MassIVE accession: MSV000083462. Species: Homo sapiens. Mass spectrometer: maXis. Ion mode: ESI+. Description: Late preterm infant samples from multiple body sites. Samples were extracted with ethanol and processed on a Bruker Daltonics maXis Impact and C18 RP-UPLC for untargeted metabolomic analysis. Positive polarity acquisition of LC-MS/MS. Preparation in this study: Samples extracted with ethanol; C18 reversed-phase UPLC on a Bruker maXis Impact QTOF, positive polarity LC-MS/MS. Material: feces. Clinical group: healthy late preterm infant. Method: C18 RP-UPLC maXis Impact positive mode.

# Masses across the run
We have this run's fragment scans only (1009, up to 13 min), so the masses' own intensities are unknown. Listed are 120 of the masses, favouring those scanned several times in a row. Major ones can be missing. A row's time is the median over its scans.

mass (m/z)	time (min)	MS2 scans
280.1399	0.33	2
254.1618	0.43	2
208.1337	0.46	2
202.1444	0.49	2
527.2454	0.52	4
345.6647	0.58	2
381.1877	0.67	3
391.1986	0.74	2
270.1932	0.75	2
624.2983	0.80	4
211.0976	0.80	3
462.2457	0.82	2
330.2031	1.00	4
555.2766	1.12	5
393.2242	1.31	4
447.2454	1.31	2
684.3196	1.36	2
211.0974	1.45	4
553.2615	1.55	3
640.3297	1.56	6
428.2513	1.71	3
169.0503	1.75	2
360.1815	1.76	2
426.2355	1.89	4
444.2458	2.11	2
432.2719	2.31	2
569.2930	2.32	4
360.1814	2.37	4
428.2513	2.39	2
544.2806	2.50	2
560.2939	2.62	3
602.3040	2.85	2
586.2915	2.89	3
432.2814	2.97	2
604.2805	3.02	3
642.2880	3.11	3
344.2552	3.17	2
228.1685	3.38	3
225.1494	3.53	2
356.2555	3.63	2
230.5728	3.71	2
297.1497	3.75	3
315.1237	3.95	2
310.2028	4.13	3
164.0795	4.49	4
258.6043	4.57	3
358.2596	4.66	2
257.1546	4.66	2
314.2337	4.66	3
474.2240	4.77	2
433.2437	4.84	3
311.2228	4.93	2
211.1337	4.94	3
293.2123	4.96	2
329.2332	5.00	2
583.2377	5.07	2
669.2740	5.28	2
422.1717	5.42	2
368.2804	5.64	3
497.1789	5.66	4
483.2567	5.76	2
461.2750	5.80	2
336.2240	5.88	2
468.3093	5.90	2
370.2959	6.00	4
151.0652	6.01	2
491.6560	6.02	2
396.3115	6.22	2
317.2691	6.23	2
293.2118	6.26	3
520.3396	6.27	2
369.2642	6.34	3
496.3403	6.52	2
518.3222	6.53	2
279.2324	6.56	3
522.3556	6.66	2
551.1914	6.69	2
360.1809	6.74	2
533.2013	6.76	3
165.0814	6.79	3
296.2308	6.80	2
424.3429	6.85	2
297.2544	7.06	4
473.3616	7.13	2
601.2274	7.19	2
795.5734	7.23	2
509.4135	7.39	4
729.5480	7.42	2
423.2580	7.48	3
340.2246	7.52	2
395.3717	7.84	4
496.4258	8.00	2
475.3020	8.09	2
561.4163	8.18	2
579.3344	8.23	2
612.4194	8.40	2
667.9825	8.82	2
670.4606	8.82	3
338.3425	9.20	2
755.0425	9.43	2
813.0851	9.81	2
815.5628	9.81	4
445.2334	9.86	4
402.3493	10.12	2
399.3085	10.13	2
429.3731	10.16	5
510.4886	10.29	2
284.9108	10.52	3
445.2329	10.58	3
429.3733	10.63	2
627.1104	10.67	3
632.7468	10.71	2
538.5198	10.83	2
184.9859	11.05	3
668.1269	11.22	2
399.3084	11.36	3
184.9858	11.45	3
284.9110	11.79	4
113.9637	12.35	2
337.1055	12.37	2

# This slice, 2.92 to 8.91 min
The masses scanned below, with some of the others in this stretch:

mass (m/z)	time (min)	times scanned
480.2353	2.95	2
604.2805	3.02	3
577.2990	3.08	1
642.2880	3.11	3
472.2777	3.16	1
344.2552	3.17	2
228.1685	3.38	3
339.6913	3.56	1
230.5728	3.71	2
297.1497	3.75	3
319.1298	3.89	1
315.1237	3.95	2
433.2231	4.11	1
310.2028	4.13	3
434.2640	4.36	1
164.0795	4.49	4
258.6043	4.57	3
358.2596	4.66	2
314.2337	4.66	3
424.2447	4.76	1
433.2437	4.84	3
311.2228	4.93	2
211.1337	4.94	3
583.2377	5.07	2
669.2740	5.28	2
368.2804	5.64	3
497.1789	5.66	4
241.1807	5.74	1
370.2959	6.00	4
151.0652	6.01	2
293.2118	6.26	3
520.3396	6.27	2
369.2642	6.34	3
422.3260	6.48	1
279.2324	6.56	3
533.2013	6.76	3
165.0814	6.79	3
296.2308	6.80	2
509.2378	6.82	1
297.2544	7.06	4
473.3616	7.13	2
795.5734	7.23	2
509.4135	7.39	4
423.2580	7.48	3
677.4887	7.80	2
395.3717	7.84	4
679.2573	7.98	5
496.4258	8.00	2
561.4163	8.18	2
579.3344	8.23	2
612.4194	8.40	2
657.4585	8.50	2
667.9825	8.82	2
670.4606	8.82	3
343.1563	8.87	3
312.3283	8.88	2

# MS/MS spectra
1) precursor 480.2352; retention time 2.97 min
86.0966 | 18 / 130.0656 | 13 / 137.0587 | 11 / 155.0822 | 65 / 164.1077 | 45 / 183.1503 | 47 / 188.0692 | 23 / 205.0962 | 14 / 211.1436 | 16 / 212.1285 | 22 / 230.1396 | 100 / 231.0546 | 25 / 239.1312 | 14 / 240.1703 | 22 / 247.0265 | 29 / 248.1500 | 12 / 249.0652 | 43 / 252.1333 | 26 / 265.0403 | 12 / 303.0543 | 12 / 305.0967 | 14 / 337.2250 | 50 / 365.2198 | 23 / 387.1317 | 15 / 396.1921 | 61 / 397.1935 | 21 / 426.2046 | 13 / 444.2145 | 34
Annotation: C23H34N3O8+; most likely C23H33N3O8 as [M+H]+. No structure assigned. A better scan would help confirm this.
Annotated peaks: m/z 444.2145 C23H30N3O6+ (2 H2O lost) | m/z 426.2046 C23H28N3O5+ (3 H2O lost) | m/z 396.1921 C22H26N3O4+ | m/z 387.1317 C20H21NO7+• | m/z 365.2198 C20H31NO5+• | m/z 337.2250 C19H31NO4+• | m/z 305.0967 C11H17N2O8+ (C12H17N lost) | m/z 252.1333 C12H18N3O3+ | m/z 249.0652 C15H9N2O2+ | m/z 248.1500 C11H22NO5+ | m/z 240.1703 C12H22N3O2+ | m/z 239.1312 C16H17NO+• | m/z 230.1396 C11H20NO4+ | m/z 212.1285 C11H18NO3+ | m/z 211.1436 C11H19N2O2+ | m/z 183.1503 C10H19N2O+ | m/z 164.1077 C10H14NO+ | m/z 155.0822 C7H11N2O2+ | m/z 137.0587 C6H7N3O+• | m/z 130.0656 C9H8N+ | m/z 86.0966 C5H12N+
Structure candidates for C23H33N3O8 [M+H]+, most likely first: CC(C)CC(NCC(=O)C(O)C(O)C(O)CO)C(=O)NC(Cc1c[nH]c2ccccc12)C(=O)O (in silico), p=0.12 | CCC(C)C(NCC(=O)C(O)C(O)C(O)CO)C(=O)NC(Cc1c[nH]c2ccccc12)C(=O)O (in silico), p=0.04 | something else, p=0.84

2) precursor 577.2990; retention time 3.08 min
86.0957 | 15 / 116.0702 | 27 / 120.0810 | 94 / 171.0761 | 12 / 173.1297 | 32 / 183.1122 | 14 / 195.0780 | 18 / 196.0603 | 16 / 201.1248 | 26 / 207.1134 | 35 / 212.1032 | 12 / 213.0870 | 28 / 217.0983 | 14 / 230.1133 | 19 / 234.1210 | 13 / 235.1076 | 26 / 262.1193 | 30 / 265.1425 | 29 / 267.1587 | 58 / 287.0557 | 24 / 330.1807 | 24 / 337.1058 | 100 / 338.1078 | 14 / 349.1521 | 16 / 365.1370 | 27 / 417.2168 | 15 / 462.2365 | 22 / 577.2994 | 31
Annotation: C27H41N6O8+; most likely C27H40N6O8 as [M+H]+. No structure assigned.
Annotated peaks: m/z 577.2994 precursor | m/z 462.2365 C22H32N5O6+ (C5H9NO2 lost) | m/z 365.1370 C17H21N2O7+ | m/z 349.1521 C16H21N4O5+ | m/z 330.1807 C18H24N3O3+ | m/z 267.1587 C15H23O4+ | m/z 262.1193 C13H16N3O3+ | m/z 235.1076 C12H15N2O3+ | m/z 234.1210 C7H16N5O4+ | m/z 230.1133 C9H16N3O4+ | m/z 217.0983 C12H13N2O2+ | m/z 213.0870 C9H13N2O4+ | m/z 212.1032 C9H14N3O3+ | m/z 207.1134 C11H15N2O2+ | m/z 201.1248 C9H17N2O3+ | m/z 196.0603 C9H10NO4+ | m/z 173.1297 C8H17N2O2+ | m/z 171.0761 C7H11N2O3+ | m/z 120.0810 C8H10N+ | m/z 116.0702 C5H10NO2+ | m/z 86.0957 C5H12N+
Structure candidates for C27H40N6O8 [M+H]+, most likely first: CC(C)CC(N)C(=O)NC(CO)C(=O)NC(Cc1ccccc1)C(=O)NC(CC(N)=O)C(=O)N1CCCC1C(=O)O (in silico), p=0.12 | something else, p=0.88

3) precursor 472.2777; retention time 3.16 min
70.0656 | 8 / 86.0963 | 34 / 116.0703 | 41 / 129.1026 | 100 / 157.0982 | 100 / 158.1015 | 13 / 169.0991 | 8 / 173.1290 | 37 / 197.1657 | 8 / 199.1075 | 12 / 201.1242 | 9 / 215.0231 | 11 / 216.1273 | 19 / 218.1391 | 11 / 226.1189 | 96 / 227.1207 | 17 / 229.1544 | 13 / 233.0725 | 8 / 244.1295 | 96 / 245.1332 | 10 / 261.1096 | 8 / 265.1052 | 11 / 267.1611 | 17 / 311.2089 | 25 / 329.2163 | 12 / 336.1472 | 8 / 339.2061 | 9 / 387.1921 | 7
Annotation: Tentative composition C21H38N5O7+.
Annotated peaks: m/z 311.2089 C15H27N4O3+ (C6H11NO4 lost) | m/z 267.1611 C15H23O4+ | m/z 265.1052 C12H15N3O4+• | m/z 261.1096 C10H17N2O6+ | m/z 244.1295 C10H18N3O4+ | m/z 233.0725 C15H9N2O+ | m/z 229.1544 C11H21N2O3+ | m/z 226.1189 C10H16N3O3+ | m/z 218.1391 C10H20NO4+ | m/z 216.1273 C13H16N2O+• | m/z 201.1242 C9H17N2O3+ | m/z 199.1075 C9H15N2O3+ | m/z 197.1657 C11H21N2O+ | m/z 173.1290 C8H17N2O2+ | m/z 157.0982 C7H13N2O2+ | m/z 129.1026 C6H13N2O+ | m/z 116.0703 C5H10NO2+ | m/z 86.0963 C5H12N+ | m/z 70.0656 C4H8N+

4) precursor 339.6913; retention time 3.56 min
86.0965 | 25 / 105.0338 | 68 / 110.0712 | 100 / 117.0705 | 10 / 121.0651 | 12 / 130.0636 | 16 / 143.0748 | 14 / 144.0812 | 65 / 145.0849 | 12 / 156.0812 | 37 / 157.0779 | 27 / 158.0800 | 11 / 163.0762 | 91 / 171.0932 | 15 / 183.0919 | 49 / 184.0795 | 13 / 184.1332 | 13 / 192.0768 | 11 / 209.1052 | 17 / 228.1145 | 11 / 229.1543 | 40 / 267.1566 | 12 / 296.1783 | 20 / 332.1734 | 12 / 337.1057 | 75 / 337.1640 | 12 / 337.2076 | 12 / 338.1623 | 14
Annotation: Small ions: 117.0705 C9H9+, 110.0712 C5H8N3+, 86.0965 C5H12N+. Often a marker: 110.0712 (histidine immonium), 86.0965 (leucine or isoleucine immonium); isomers are possible. Formula: undetermined. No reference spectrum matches.

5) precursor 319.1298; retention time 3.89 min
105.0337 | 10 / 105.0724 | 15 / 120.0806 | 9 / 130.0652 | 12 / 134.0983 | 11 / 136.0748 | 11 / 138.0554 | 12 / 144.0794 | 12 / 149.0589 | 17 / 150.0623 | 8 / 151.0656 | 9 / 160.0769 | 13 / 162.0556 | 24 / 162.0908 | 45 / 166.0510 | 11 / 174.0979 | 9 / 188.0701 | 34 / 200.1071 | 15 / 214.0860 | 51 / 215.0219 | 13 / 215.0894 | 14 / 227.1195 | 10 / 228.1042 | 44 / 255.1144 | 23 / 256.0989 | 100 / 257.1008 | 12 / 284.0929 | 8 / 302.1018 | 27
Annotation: C16H19N2O5+; most likely C16H18N2O5 as [M+H]+. No structure assigned.
Annotated peaks: m/z 302.1018 C16H16NO5+ (NH3 lost) | m/z 284.0929 C16H14NO4+ (H2O + NH3 lost) | m/z 255.1144 C15H15N2O2+ (CH2O2 + H2O lost) | m/z 227.1195 C14H15N2O+ (C2H4O4 lost) | m/z 214.0860 C13H12NO2+ (C3H7NO3 lost) | m/z 200.1071 C13H14NO+ (C3H5NO4 lost) | m/z 188.0701 C11H10NO2+ (C5H9NO3 lost) | m/z 166.0510 C8H8NO3+ (C8H11NO2 lost) | m/z 162.0908 C10H12NO+ (C6H7NO4 lost) | m/z 162.0556 C9H8NO2+ (C7H11NO3 lost) | m/z 160.0769 C10H10NO+ (C6H9NO4 lost) | m/z 138.0554 C7H8NO2+ (C9H11NO3 lost) | m/z 130.0652 C9H8N+ (C7H11NO5 lost) | m/z 120.0806 C8H10N+ (C8H9NO5 lost) | m/z 105.0337 C7H5O+

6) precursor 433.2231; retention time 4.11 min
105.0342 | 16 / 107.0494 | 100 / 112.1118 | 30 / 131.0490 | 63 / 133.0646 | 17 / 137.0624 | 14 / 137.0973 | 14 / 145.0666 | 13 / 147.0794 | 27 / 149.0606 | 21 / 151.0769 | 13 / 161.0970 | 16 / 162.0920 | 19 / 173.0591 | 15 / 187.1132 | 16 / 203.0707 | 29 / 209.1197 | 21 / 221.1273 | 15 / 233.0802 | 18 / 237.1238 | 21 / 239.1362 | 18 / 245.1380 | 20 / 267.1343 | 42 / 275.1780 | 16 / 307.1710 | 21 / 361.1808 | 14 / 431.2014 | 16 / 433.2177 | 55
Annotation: Small ions: 137.0973 C9H13O+, 112.1118 C7H14N+. Formula: undetermined. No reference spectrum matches.

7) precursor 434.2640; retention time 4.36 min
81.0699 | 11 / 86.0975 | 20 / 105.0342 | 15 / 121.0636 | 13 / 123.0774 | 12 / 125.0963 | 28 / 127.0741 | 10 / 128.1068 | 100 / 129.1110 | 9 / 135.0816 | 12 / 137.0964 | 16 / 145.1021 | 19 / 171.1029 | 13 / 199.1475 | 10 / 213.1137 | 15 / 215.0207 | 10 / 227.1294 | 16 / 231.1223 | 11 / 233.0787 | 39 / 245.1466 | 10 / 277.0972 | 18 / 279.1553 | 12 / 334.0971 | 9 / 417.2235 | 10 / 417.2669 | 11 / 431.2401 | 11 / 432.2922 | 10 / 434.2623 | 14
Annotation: Tentative composition C23H36N3O5+. A better scan would help confirm this.
Annotated peaks: m/z 434.2623 precursor | m/z 233.0787 C11H11N3O3+• | m/z 231.1223 C11H19O5+ | m/z 227.1294 C12H19O4+ | m/z 213.1137 C11H17O4+ | m/z 199.1475 C15H19+ | m/z 145.1021 C11H13+ | m/z 137.0964 C9H13O+ | m/z 135.0816 C9H11O+ | m/z 128.1068 C7H14NO+ | m/z 125.0963 C8H13O+ | m/z 123.0774 C3H11N2O3+ | m/z 121.0636 C6H7N3+• | m/z 105.0342 C7H5O+ | m/z 86.0975 C5H12N+ | m/z 81.0699 C6H9+

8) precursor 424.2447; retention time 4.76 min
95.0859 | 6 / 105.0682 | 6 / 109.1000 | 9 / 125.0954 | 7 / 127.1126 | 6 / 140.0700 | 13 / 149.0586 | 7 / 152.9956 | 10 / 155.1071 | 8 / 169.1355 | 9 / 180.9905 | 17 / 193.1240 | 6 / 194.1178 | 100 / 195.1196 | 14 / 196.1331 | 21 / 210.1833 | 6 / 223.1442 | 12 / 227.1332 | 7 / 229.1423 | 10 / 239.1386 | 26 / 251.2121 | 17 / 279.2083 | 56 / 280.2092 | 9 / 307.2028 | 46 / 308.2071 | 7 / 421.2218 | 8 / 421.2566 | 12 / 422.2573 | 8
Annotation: Small ions: 155.1071 C9H15O2+, 127.1126 C8H15O+, 95.0859 C7H11+. Formula: undetermined. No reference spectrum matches.

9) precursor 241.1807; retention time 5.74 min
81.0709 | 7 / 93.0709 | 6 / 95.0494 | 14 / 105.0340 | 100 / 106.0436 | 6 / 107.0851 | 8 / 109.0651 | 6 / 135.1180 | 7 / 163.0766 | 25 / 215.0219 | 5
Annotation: Ranked ion formulas (unconfirmed): C14H25O3+ 0.79. Assuming C14H25O3+: fragments: 135.1180 C10H15+, 109.0651 C7H9O+, 107.0851 C8H11+, 105.0340 C7H5O+, 95.0494 C6H7O+, 93.0709 C7H9+, 81.0709 C6H9+. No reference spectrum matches.

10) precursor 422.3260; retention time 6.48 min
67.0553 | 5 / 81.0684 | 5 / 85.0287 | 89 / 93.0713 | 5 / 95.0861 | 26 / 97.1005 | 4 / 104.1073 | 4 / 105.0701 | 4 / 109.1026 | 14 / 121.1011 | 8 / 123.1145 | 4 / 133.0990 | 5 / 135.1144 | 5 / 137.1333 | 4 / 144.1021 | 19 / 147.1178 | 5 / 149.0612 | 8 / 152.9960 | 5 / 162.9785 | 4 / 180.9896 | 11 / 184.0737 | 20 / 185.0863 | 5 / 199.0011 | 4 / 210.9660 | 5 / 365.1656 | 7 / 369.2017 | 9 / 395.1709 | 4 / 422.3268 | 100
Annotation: Tentative composition C25H44NO4+. A better scan would help confirm this.
Annotated peaks: m/z 422.3268 precursor | m/z 147.1178 C11H15+ | m/z 144.1021 C7H14NO2+ | m/z 137.1333 C10H17+ | m/z 121.1011 C9H13+ | m/z 104.1073 C5H14NO+ | m/z 97.1005 C7H13+ | m/z 95.0861 C7H11+ | m/z 85.0287 C4H5O2+ | m/z 67.0553 C5H7+

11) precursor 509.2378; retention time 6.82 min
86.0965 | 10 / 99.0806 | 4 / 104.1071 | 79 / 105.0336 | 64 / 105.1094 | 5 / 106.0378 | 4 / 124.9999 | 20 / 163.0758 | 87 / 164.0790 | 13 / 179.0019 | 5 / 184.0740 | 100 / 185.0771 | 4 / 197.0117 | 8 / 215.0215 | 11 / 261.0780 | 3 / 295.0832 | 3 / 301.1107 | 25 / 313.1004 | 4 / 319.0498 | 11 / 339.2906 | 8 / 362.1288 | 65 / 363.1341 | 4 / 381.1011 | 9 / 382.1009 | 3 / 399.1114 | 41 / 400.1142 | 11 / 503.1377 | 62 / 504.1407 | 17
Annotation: Small ions: 104.1071 C5H14NO+, 86.0965 C5H12N+. Often a marker: 104.1071 (choline); isomers are possible. Formula: undetermined. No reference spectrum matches.

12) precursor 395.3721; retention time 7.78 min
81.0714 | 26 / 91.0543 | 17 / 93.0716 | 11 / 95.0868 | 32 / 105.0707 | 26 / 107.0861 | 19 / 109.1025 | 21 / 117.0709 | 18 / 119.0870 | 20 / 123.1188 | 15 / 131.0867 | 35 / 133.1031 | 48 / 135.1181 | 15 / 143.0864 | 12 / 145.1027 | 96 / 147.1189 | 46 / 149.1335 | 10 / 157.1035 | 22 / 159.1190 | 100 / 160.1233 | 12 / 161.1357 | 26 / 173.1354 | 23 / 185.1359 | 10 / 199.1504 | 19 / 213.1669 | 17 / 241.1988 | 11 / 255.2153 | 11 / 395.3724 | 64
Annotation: Small ions: 149.1335 C11H17+, 143.0864 C11H11+, 131.0867 C10H11+, 117.0709 C9H9+, 107.0861 C8H11+, 105.0707 C8H9+, 91.0543 C7H7+. Often a marker: 91.0543 (benzyl or tropylium); isomers are possible. Formula: undetermined. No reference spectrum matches.

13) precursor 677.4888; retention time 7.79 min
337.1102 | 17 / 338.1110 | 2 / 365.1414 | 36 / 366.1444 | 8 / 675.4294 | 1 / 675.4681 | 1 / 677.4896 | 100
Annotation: Ranked ion formulas (unconfirmed): C35H70N2O8P+ 0.17. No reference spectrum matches.

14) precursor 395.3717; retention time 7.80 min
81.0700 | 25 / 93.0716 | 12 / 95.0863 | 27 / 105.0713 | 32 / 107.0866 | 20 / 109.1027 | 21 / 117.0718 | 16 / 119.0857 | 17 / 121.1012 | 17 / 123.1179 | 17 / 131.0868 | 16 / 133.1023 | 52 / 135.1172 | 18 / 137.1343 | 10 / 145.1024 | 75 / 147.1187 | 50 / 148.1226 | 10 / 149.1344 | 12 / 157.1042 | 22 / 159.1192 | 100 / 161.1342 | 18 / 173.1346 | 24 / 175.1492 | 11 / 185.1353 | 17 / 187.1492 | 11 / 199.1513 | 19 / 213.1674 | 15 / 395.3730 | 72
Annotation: Small ions: 135.1172 C10H15+, 133.1023 C10H13+, 123.1179 C9H15+, 121.1012 C9H13+, 119.0857 C9H11+, 107.0866 C8H11+, 95.0863 C7H11+, 81.0700 C6H9+. Formula: undetermined. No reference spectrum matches.

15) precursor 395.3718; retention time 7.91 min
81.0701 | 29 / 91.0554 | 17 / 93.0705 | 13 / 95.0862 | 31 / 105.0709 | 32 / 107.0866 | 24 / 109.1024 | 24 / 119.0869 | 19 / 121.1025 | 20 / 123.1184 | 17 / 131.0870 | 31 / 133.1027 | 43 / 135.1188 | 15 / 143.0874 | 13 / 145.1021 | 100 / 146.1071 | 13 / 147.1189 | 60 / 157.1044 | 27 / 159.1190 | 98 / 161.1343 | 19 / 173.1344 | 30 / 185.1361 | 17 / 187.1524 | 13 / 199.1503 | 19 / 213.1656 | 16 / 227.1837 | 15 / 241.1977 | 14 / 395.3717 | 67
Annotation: Small ions: 145.1021 C11H13+, 107.0866 C8H11+, 105.0709 C8H9+, 95.0862 C7H11+, 93.0705 C7H9+, 81.0701 C6H9+. Formula: undetermined. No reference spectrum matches.

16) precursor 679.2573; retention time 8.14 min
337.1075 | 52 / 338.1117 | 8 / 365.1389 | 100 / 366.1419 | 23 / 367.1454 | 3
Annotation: Ranked ion formulas (unconfirmed): C28H43N2O17+ 0.16; C31H44NaO15+ 0.12. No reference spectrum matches.

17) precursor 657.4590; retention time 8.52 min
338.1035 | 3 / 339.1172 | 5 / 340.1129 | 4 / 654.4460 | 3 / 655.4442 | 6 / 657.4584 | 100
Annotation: Tentative composition C34H66NaO10+. A better scan would help confirm this.

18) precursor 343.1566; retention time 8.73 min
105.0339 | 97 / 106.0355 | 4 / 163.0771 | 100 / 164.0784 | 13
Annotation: Composition C20H23O5+; not identified further. A better scan would help confirm this. Much of the strong signal is not assigned to this ion.

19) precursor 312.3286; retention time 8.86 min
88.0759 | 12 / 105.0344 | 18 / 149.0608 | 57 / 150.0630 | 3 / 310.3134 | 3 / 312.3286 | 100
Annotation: Composition C20H42NO+; not identified further. A better scan would help confirm this.

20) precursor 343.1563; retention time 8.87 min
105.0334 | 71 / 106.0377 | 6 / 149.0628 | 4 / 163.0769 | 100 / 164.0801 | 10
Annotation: Composition C20H23O5+; not identified further. A better scan would help confirm this.

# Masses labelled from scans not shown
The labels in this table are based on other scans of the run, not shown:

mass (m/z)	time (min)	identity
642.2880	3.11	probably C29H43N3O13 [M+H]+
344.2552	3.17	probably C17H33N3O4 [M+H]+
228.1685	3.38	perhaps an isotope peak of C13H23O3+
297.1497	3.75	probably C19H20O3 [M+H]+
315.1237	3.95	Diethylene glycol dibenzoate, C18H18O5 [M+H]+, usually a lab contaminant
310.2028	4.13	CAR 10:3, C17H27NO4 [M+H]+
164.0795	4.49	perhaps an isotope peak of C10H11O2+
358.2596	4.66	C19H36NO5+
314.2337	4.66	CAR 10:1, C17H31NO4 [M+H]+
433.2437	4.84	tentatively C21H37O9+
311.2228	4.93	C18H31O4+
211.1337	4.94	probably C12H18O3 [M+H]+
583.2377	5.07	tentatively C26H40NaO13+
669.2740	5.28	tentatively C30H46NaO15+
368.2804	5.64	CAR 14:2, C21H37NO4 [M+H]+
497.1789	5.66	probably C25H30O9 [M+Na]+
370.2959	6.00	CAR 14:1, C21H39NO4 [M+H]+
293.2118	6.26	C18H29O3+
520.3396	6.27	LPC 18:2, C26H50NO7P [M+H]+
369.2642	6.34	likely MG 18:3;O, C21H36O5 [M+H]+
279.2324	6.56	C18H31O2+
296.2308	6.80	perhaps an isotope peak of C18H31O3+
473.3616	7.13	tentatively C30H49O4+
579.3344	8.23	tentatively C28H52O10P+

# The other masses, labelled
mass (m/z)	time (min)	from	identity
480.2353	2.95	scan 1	probably C23H33N3O8 [M+H]+
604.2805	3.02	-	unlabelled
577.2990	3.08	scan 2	probably C27H40N6O8 [M+H]+
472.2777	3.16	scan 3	tentatively C21H38N5O7+
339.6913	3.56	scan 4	unlabelled
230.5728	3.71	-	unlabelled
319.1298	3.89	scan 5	probably C16H18N2O5 [M+H]+
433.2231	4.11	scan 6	unlabelled
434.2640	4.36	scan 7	tentatively C23H36N3O5+
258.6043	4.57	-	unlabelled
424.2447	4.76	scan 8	unlabelled
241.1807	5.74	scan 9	unlabelled
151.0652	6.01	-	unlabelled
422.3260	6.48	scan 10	tentatively C25H44NO4+
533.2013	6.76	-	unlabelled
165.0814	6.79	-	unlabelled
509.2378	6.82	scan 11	unlabelled
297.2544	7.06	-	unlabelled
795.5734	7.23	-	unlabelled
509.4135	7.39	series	probably a PEG-type polymer or detergent, one of a series 44.026 Da apart in neutral mass
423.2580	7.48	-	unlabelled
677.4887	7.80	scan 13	unlabelled
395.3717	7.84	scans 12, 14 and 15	unlabelled
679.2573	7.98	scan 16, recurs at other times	unlabelled (perhaps background, or a peak's tail)
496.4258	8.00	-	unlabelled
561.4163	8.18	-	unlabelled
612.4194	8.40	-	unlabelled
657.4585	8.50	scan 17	tentatively C34H66NaO10+
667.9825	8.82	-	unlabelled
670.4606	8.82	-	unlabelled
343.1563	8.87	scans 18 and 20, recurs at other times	probably C20H23O5+ (the spectrum may be mixed) (perhaps background, or a peak's tail)
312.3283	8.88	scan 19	probably C20H42NO+